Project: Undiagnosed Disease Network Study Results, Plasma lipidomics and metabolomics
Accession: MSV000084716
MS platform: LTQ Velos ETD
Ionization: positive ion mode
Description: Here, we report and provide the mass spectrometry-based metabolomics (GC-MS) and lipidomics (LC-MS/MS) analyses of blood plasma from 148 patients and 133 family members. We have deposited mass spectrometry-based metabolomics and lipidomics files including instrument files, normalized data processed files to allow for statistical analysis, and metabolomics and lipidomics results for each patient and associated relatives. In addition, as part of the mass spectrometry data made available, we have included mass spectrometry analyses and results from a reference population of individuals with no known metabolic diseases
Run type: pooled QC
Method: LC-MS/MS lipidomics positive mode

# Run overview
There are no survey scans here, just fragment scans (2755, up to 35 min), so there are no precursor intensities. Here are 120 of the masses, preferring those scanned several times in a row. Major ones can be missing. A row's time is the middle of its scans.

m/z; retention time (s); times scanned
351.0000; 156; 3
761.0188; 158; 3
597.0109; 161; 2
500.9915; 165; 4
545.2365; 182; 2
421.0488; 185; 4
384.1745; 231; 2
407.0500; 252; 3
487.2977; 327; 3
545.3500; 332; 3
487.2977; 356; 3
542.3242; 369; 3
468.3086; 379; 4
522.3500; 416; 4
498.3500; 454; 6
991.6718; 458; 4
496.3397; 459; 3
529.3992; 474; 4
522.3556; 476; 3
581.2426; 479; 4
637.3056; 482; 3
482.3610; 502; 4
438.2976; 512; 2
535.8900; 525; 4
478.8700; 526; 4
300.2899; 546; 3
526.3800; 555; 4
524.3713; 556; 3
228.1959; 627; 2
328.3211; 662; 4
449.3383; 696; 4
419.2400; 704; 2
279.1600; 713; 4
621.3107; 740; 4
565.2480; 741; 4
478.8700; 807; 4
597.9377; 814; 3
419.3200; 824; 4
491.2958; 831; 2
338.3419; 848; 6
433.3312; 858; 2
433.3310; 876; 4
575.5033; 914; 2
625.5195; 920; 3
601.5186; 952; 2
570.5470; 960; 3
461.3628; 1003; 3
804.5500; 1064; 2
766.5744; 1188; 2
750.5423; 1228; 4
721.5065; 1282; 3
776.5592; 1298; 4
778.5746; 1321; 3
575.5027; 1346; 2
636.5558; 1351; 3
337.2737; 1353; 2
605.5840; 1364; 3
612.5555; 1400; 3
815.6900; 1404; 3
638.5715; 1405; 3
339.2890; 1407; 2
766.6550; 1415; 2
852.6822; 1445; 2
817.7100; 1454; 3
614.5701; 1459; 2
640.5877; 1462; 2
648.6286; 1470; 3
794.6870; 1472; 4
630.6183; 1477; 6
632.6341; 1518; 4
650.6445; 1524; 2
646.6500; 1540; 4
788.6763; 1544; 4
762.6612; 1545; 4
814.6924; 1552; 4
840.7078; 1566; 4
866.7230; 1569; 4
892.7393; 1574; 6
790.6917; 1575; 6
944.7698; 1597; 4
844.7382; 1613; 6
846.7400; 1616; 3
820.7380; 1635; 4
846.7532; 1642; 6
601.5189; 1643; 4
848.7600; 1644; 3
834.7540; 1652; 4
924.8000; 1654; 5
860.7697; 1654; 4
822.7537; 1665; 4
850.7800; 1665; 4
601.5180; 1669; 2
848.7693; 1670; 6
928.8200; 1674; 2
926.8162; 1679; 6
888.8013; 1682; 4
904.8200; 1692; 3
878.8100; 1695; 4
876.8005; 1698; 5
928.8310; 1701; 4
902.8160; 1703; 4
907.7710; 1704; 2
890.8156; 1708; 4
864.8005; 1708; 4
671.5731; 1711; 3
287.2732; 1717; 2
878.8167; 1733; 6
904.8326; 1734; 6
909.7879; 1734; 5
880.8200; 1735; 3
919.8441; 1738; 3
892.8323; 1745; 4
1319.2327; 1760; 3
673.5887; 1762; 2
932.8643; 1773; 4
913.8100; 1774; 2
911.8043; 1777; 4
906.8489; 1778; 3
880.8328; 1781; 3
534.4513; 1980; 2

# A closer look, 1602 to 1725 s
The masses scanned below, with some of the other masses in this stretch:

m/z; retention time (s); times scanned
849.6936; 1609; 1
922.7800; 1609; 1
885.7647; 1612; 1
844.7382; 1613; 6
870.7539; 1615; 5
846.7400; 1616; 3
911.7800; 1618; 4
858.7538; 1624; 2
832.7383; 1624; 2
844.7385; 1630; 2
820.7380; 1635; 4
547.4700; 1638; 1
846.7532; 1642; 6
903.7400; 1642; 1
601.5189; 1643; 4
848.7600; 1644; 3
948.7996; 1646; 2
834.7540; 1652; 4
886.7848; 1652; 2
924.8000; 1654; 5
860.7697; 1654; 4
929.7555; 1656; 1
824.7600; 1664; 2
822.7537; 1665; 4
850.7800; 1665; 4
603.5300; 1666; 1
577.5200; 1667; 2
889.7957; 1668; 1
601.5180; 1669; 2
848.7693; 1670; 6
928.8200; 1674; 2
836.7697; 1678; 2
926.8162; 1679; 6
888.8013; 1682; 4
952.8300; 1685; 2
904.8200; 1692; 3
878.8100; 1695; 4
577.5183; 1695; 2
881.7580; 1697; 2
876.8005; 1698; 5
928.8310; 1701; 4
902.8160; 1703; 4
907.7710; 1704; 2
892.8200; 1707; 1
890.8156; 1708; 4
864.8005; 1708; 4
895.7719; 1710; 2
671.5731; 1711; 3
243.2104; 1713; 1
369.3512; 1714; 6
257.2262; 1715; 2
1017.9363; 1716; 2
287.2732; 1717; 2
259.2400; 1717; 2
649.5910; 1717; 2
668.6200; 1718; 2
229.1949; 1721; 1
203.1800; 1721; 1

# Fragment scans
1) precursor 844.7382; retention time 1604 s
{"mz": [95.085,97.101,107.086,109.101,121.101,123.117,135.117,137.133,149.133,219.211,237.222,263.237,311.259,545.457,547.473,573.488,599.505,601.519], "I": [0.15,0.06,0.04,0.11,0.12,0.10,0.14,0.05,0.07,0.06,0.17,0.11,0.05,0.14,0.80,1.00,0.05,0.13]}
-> Lipid: TG 50:4 (C53H94O6, [M+NH4]+).
Peak formulas, by exact mass:
- 601.519 = C39H69O4+
- 599.505 = C39H67O4+
- 573.488 = C37H65O4+
- 547.473 = C35H63O4+
- 545.457 = C35H61O4+
- 311.259 = C19H35O3+
- 263.237 = C18H31O+
- 237.222 = C16H29O+
- 219.211 = C16H27+
- 149.133 = C11H17+
- 137.133 = C10H17+
- 135.117 = C10H15+
- 123.117 = C9H15+
- 121.101 = C9H13+
- 109.101 = C8H13+
- 107.086 = C8H11+
- 97.101 = C7H13+
- 95.085 = C7H11+

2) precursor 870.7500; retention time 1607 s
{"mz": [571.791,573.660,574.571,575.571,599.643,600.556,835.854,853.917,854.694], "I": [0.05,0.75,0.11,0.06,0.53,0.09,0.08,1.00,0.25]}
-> Best ion formula, uncertain: C55H100NO6+. A better scan would help confirm this.

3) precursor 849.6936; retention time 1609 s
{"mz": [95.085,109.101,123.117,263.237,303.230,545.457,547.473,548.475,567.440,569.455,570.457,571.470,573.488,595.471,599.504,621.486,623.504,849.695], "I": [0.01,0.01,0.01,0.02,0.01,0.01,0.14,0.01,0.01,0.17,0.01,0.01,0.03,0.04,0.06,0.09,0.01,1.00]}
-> Elutes with scan 1, and together they fit one molecule, C53H94O6, as [M+NH4]+ there and [M+Na]+ here. The ion is then C53H94NaO6+.
Peak formulas, by exact mass:
- 849.695 = C53H94NaO6+ precursor
- 623.504 = C41H67O4+
- 621.486 = C39H66NaO4+
- 599.504 = C39H67O4+
- 573.488 = C37H65O4+
- 547.473 = C35H63O4+
- 545.457 = C35H61O4+
- 303.230 = C18H32NaO2+
- 263.237 = C18H31O+
- 123.117 = C9H15+
- 109.101 = C8H13+
- 95.085 = C7H11+

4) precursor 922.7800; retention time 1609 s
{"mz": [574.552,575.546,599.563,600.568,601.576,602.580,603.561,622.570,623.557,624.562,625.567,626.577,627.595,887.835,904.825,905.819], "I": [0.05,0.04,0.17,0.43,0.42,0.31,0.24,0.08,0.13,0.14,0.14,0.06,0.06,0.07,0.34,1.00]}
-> Best ion formula, uncertain: C59H102NO6+. What was isolated is the M+2 isotope of that ion.

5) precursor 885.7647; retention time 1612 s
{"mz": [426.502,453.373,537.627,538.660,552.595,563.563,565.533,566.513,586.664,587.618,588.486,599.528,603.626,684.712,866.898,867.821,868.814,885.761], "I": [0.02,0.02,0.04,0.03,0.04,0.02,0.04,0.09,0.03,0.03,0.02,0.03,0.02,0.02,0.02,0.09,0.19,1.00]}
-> Best ion formula, uncertain: C55H101N2O6+. This ion alone may not settle the call.

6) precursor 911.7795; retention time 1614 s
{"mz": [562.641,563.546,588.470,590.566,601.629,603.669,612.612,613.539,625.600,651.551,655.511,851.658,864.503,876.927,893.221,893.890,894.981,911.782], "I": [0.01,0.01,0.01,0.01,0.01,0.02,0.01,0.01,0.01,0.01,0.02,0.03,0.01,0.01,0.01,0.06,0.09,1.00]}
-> Best ion formula, uncertain: C57H103N2O6+. This ion alone may not settle the call.

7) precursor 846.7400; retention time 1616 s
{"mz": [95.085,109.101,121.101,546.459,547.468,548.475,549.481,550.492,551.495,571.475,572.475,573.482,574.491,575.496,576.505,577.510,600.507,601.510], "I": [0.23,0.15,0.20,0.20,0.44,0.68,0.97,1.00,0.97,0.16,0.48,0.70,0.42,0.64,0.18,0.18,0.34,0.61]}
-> By mass alone: 121.101 C9H13+, 109.101 C8H13+, 95.085 C7H11+.

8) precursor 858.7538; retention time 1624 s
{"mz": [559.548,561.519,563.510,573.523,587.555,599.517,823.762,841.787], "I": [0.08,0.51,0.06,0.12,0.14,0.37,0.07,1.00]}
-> Best ion formula, uncertain: C54H100NO6+. Much of the strong signal is not assigned to this ion.

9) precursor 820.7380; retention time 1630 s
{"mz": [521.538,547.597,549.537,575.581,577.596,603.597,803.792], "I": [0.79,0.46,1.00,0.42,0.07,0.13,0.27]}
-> Composition C51H98NO6+; not identified further. A better scan would help confirm this.

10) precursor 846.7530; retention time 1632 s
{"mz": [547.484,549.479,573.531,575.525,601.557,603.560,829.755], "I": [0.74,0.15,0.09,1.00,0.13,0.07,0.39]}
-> Best ion formula, uncertain: C53H100NO6+. A better scan would help confirm this.
Peak formulas, by exact mass:
- 829.755 = C53H99NO5+•
- 601.557 = C40H73O3+
- 575.525 = C34H71O6+

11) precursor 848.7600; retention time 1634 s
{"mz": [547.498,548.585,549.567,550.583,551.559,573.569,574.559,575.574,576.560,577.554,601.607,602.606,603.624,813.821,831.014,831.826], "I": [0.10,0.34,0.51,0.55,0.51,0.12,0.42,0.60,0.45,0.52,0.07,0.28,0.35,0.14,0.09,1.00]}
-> Composition C53H100NO6+; not identified further. What was isolated is the M+2 isotope of that ion.

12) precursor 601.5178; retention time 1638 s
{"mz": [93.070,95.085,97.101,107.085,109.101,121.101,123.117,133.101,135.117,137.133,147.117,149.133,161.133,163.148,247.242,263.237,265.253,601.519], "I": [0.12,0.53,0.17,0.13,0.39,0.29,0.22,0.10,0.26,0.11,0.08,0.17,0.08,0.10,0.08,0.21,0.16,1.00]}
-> C39H69O4+; most likely C39H70O5 as [M+H-H2O]+. No structure assigned.
Peak formulas, by exact mass:
- 601.519 = C39H69O4+ precursor
- 265.253 = C18H33O+
- 263.237 = C18H31O+
- 247.242 = C18H31+
- 163.148 = C12H19+
- 161.133 = C12H17+
- 149.133 = C11H17+
- 147.117 = C11H15+
- 137.133 = C10H17+
- 135.117 = C10H15+
- 133.101 = C10H13+
- 123.117 = C9H15+
- 121.101 = C9H13+
- 109.101 = C8H13+
- 107.085 = C8H11+
- 97.101 = C7H13+
- 95.085 = C7H11+
- 93.070 = C7H9+

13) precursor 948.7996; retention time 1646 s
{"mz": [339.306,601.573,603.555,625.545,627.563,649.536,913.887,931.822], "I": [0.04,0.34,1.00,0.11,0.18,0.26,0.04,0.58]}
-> Best ion formula, uncertain: C61H106NO6+.
Peak formulas, by exact mass:
- 625.545 = C41H71NO3+•
- 603.555 = C36H75O6+
- 601.573 = C44H73+
- 339.306 = C25H39+

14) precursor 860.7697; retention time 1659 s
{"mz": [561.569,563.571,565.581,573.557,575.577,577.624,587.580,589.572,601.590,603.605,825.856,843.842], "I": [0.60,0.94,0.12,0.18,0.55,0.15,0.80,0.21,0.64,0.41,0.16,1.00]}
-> Best ion formula, uncertain: C54H102NO6+.

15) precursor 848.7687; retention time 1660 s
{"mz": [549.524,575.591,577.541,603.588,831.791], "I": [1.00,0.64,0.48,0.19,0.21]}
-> Composition C53H102NO6+; not identified further. A better scan would help confirm this.
Peak formulas, by exact mass:
- 549.524 = C36H69O3+

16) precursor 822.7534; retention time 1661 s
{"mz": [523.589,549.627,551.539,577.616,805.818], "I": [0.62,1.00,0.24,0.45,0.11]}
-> Best ion formula, uncertain: C51H100NO6+. A better scan would help confirm this.

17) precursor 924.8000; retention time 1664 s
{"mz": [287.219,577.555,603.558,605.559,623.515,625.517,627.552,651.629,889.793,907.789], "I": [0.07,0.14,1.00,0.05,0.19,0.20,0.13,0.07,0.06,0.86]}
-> Composition C59H106NO6+; not identified further. A better scan would help confirm this.
Peak formulas, by exact mass:
- 651.629 = C42H83O4+
- 625.517 = C41H69O4+
- 577.555 = C38H73O3+

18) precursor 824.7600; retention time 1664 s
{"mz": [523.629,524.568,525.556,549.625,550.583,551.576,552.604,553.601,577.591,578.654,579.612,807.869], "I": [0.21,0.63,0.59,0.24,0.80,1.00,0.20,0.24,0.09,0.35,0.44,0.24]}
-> Best ion formula, uncertain: C51H100NO6+. What was isolated is the M+2 isotope of that ion.

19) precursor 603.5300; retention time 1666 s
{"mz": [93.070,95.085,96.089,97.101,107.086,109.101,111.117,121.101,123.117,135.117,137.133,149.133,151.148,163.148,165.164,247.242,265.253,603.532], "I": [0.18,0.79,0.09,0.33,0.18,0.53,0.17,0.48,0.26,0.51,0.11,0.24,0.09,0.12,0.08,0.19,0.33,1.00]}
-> By mass alone: 165.164 C12H21+, 163.148 C12H19+, 151.148 C11H19+, 149.133 C11H17+, 137.133 C10H17+, 135.117 C10H15+, 123.117 C9H15+, 121.101 C9H13+, 111.117 C8H15+, 109.101 C8H13+, 107.086 C8H11+, 97.101 C7H13+, 95.085 C7H11+, 93.070 C7H9+.

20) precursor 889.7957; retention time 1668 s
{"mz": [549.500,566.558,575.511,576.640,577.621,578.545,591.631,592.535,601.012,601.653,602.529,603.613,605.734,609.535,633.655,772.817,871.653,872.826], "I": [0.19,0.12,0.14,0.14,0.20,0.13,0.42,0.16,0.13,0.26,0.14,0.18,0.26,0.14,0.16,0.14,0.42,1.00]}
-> Best ion formula, uncertain: C55H105N2O6+. This ion alone may not settle the call.

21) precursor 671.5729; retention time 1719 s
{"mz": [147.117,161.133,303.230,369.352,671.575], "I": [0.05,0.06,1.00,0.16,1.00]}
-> A weak lead: CE 18:2, C45H76O2, [M+Na]+.
Peak formulas, by exact mass:
- 671.575 = C45H76NaO2+ precursor
- 369.352 = C27H45+
- 303.230 = C18H32NaO2+
- 161.133 = C12H17+
- 147.117 = C11H15+

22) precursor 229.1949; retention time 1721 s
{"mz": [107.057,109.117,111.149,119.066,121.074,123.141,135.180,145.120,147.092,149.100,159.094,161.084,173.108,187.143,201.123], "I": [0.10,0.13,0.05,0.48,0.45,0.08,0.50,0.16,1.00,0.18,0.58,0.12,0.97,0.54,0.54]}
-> No confident match or formula.

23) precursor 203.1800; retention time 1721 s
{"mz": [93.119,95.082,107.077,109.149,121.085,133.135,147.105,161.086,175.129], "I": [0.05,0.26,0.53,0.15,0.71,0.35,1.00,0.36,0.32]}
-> Best ion formula, uncertain: C15H23+. A better scan would help confirm this. Much of the strong signal is not assigned to this ion.

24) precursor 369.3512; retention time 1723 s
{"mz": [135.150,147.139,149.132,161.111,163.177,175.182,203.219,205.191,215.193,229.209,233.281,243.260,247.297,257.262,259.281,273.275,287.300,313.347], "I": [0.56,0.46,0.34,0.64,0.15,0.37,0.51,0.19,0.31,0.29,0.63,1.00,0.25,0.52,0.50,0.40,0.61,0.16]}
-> Best ion formula, uncertain: C27H45+. A better scan would help confirm this. Much of the strong signal is not assigned to this ion.

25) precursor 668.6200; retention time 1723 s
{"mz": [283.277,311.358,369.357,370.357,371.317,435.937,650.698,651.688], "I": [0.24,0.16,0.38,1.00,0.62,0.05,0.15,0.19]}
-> Best ion formula, uncertain: C41H82NO5+. A better scan would help confirm this. Much of the strong signal is not assigned to this ion.

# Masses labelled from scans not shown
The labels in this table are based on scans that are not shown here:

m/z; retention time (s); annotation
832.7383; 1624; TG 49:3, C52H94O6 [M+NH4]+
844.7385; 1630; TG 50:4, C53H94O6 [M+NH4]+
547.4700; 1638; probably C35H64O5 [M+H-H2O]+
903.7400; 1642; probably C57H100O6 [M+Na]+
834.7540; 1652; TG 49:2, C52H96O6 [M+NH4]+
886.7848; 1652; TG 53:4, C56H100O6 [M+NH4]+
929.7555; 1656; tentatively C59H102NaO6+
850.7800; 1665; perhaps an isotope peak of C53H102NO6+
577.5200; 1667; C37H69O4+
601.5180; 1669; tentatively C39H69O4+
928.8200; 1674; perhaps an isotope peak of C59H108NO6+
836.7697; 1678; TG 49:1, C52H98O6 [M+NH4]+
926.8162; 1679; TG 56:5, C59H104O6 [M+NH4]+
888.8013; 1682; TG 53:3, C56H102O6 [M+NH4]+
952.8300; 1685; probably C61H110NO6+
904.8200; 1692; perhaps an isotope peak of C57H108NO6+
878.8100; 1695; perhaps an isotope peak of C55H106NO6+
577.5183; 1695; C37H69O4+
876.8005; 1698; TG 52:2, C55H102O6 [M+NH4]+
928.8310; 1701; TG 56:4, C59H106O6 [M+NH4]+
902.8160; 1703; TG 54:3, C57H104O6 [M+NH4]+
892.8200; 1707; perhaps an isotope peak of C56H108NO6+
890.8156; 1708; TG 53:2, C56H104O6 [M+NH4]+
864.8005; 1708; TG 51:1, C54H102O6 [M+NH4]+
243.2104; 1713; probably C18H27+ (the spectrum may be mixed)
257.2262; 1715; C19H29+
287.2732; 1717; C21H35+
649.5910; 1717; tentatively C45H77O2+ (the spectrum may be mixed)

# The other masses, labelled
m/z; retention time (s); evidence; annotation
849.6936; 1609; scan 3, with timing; probably [M+Na]+ of the molecule that gives 844.7382 (TG 50:4)
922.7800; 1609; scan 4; perhaps an isotope peak of C59H102NO6+
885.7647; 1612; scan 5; tentatively C55H101N2O6+
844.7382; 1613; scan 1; TG 50:4, C53H94O6 [M+NH4]+
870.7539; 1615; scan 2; tentatively C55H100NO6+
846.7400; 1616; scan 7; unassigned
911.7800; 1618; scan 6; tentatively C57H103N2O6+
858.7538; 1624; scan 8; tentatively C54H100NO6+ (the spectrum may be mixed)
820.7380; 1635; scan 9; probably C51H98NO6+
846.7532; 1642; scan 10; tentatively C53H100NO6+
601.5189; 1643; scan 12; probably C39H70O5 [M+H-H2O]+
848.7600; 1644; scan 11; perhaps an isotope peak of C53H100NO6+
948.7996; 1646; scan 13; tentatively C61H106NO6+
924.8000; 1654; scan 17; probably C59H106NO6+
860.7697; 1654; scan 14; tentatively C54H102NO6+
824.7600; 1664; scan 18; perhaps an isotope peak of C51H100NO6+
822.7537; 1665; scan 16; tentatively C51H100NO6+
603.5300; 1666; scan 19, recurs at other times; unassigned (perhaps background, or a peak's tail)
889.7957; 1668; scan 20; tentatively C55H105N2O6+
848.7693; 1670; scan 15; probably C53H102NO6+
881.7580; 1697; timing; probably [M+Na]+ of the molecule that gives 876.8005 (TG 52:2)
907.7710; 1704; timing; probably [M+Na]+ of the molecule that gives 902.8160 (TG 54:3)
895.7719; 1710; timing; probably [M+Na]+ of the molecule that gives 890.8156 (TG 53:2)
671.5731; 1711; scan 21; tentatively CE 18:2, C45H76O2 [M+Na]+
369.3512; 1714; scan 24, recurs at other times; tentatively C27H45+ (the spectrum may be mixed) (perhaps background, or a peak's tail)
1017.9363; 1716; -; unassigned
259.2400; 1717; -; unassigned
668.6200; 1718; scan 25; tentatively C41H82NO5+ (the spectrum may be mixed)
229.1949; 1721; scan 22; unassigned
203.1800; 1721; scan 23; tentatively C15H23+ (the spectrum may be mixed)

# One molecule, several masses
- At 1613 s, 2 masses probably come from one molecule, TG 50:4 (C53H94O6): 844.7382 [M+NH4]+ and 849.6936 [M+Na]+.
- At 1698 s, 2 masses probably come from one molecule, TG 52:2 (C55H102O6): 876.8005 [M+NH4]+ and 881.7580 [M+Na]+.
- At 1703 s, 2 masses probably come from one molecule, TG 54:3 (C57H104O6): 902.8160 [M+NH4]+ and 907.7710 [M+Na]+.
- At 1708 s, 2 masses probably come from one molecule, TG 53:2 (C56H104O6): 890.8156 [M+NH4]+ and 895.7719 [M+Na]+.